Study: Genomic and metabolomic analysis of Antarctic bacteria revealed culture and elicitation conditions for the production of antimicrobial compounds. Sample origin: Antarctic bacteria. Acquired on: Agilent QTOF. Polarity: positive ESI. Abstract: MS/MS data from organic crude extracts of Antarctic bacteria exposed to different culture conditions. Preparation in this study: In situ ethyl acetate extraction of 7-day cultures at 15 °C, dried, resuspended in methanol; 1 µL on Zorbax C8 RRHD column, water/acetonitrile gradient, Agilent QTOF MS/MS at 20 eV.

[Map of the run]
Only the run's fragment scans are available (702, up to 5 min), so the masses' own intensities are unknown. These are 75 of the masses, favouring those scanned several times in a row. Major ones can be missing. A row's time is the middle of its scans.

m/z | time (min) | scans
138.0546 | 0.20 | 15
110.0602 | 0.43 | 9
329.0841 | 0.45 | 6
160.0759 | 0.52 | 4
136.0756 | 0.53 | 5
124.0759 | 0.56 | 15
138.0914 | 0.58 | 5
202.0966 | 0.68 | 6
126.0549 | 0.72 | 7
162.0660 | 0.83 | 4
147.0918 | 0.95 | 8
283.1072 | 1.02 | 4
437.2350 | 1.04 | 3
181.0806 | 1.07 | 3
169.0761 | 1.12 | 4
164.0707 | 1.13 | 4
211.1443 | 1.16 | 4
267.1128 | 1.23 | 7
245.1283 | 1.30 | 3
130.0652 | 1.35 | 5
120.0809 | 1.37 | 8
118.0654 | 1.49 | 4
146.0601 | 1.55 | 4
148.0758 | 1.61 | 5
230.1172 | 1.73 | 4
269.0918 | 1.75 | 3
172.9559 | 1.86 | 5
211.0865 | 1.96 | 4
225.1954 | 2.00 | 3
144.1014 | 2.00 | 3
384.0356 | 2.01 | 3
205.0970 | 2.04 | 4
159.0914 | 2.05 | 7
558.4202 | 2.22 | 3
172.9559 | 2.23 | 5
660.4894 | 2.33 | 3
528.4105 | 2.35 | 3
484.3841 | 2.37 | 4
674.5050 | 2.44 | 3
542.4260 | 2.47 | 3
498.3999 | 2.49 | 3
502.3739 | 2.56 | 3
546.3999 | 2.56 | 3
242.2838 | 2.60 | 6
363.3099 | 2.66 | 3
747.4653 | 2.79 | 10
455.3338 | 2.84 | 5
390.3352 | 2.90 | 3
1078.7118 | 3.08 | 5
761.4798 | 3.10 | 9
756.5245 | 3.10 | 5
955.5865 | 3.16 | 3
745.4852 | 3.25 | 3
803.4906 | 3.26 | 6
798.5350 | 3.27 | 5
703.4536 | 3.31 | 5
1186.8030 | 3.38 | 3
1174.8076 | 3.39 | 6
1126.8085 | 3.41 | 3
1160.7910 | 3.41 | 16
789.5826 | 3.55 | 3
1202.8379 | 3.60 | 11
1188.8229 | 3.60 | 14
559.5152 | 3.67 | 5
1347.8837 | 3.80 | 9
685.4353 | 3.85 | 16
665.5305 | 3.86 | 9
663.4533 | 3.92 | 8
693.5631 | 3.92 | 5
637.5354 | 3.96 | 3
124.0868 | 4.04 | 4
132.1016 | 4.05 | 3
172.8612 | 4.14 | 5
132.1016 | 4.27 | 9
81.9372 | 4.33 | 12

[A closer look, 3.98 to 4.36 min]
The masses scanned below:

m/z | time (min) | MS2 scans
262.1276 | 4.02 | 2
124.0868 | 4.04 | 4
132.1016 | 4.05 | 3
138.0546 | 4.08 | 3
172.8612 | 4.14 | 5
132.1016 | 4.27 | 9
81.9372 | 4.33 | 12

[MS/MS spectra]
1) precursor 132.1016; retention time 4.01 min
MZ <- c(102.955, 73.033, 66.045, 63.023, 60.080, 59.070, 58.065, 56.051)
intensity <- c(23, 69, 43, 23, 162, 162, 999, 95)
The ion is C6H14NO2+. A better scan would help confirm this. (p = 0.98).
Structure candidates, most likely first:
- (2-hydroxy-3-oxopropyl)-trimethylazanium, C[N+](C)(C)CC(O)C=O as [M]+, p=0.04
- acetyloxymethyl(trimethyl)azanium, CC(=O)OC[N+](C)(C)C as [M]+, p=0.04
- Beta-alanine betaine, C[N+](C)(C)CCC(=O)[O-] as [M]+, p=0.04
- none of these, p=0.88
Annotated peaks:
- 58.065 = C3H8N+ (C3H6O2 lost)
- 60.080 = C3H10N+ (C3H4O2 lost)

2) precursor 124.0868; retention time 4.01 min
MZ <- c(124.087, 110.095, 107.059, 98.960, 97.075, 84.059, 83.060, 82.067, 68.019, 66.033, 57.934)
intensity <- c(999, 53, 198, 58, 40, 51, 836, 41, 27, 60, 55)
The ion is C6H10N3+. (p = 1.00).
Annotated peaks:
- 66.033 = C4H4N+ (C2H6N2 lost)
- 83.060 = C4H7N2+ (C2H3N lost)
- 97.075 = C5H9N2+ (HCN lost)
- 107.059 = C6H7N2+ (NH3 lost)
- 124.087 = C6H10N3+ precursor

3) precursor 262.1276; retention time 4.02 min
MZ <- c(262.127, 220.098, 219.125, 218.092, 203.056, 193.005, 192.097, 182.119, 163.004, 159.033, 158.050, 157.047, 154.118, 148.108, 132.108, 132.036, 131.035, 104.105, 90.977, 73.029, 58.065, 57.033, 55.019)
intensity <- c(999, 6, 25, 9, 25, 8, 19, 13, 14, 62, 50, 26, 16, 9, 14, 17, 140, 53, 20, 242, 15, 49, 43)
Tentative composition C11H20NO6+. A better scan would help confirm this. (p = 0.86).
Annotated peaks:
- 55.019 = C3H3O+
- 57.033 = C3H5O+
- 58.065 = C3H8N+
- 73.029 = C3H5O2+ (C8H15NO4 lost)
- 203.056 = C8H11O6+ (C3H9N lost)
- 262.127 = C11H20NO6+ precursor

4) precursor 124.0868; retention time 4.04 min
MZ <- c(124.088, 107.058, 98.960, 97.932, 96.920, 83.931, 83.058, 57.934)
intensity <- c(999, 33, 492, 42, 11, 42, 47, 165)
C6H10N3+; most likely C6H9N3 as [M+H]+. No structure assigned.

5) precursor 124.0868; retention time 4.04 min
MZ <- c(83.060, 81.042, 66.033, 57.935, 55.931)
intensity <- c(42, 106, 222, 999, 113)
Reads as inorganic or metal-containing ion. (p = 0.80)

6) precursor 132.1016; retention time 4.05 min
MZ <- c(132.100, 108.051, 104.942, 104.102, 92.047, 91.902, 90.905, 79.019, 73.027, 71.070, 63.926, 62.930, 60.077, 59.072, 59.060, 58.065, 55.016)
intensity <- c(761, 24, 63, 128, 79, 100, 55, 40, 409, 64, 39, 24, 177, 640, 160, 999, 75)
[M+H]+ of C6H13NO2; probably Beta-alanine betaine, C[N+](C)(C)CCC(=O)[O-] or a near isomer. A better scan would help confirm this. (p = 0.72).
Annotated peaks:
- 58.065 = C3H8N+ dimethyliminium
- 73.027 = C3H5O2+ (C3H9N lost)
- 132.100 = C6H14NO2+ precursor

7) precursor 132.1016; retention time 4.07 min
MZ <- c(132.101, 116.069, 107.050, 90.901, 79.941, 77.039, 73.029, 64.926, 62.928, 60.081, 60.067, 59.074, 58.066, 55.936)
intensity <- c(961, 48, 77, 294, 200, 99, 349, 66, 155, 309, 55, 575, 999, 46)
[M+H]+ of C6H13NO2; a weak lead is Beta-alanine betaine, C[N+](C)(C)CCC(=O)[O-] or something close to it. (p = 0.52).
Structure candidates for C6H13NO2 [M+H]+, most likely first:
- Beta-alanine betaine, C[N+](C)(C)CCC(=O)[O-], p=0.44
- none of these, p=0.56
Annotated peaks:
- 58.066 = C3H8N+ (C3H6O2 lost)
- 60.081 = C3H10N+ (C3H4O2 lost)
- 73.029 = C3H5O2+ (C3H9N lost)
- 116.069 = C5H10NO2+ (CH4 lost)
- 132.101 = C6H14NO2+ precursor

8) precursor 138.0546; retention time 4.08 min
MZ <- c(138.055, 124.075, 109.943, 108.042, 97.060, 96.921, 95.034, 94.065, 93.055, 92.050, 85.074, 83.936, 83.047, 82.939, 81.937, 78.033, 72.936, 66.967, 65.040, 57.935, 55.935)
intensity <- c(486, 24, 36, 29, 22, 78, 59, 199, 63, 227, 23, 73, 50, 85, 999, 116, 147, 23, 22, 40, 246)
The ion is C7H8NO2+. A better scan would help confirm this. Some main peaks are unassigned, so the spectrum may be mixed.

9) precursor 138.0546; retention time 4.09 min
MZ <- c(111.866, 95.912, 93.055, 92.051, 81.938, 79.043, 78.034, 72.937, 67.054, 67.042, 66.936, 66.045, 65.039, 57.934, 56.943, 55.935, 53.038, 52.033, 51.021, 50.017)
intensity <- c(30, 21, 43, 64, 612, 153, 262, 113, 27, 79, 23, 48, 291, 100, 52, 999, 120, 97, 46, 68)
The ion is C7H8NO2+. Some main peaks are unassigned, so the spectrum may be mixed.

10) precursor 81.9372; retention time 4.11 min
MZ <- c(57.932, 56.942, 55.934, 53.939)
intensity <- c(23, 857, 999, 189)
Reads as inorganic or metal-containing ion. (p = 0.80)

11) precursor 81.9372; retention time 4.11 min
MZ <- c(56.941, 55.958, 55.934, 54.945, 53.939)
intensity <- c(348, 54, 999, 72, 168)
Reads as inorganic or metal-containing ion. (p = 0.80)

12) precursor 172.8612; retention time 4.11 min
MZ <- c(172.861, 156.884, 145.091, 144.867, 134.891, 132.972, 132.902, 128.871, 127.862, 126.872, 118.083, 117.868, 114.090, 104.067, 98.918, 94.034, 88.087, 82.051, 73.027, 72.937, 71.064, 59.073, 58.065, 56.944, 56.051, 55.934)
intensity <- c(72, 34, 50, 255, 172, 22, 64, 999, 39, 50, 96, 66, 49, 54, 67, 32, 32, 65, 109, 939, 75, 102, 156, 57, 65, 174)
Reads as inorganic or metal-containing ion. (p = 0.80)

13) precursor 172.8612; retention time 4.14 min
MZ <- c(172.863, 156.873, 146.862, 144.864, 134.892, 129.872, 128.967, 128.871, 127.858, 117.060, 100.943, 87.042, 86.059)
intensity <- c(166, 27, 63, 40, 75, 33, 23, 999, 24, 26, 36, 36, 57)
Reads as inorganic or metal-containing ion. (p = 0.80)

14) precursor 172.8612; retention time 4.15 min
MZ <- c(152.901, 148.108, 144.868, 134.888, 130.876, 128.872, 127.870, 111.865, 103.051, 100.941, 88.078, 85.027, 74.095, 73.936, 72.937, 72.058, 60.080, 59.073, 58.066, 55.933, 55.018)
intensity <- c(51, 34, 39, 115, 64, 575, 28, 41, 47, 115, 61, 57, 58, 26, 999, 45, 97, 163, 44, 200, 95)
Reads as inorganic or metal-containing ion. (p = 0.80)

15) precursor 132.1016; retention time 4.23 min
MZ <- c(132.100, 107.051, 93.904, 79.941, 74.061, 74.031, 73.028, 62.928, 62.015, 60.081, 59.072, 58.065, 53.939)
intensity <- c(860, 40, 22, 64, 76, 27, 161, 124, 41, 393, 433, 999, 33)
The ion is C6H14NO2+. (p = 1.00). Class: Organonitrogen compounds.
Structure candidates for C6H13NO2 [M+H]+, most likely first:
- Beta-alanine betaine, C[N+](C)(C)CCC(=O)[O-], p=0.52
- none of these, p=0.48
Annotated peaks:
- 58.065 = C3H8N+ (C3H6O2 lost)
- 60.081 = C3H10N+ (C3H4O2 lost)
- 73.028 = C3H5O2+ (C3H9N lost)
- 74.061 = C3H8NO+ (C3H6O lost)
- 132.100 = C6H14NO2+ precursor

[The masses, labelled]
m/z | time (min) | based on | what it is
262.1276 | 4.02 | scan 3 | tentatively C11H20NO6+
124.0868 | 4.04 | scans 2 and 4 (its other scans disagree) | probably C6H9N3 [M+H]+
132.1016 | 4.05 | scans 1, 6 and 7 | likely Beta-alanine betaine or an isomer, C6H13NO2 [M+H]+
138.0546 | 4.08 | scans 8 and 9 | probably C7H8NO2+ (the spectrum may be mixed)
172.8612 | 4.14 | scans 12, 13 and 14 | probably an inorganic or metal-containing ion
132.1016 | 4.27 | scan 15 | C6H14NO2+
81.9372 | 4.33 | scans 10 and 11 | probably an inorganic or metal-containing ion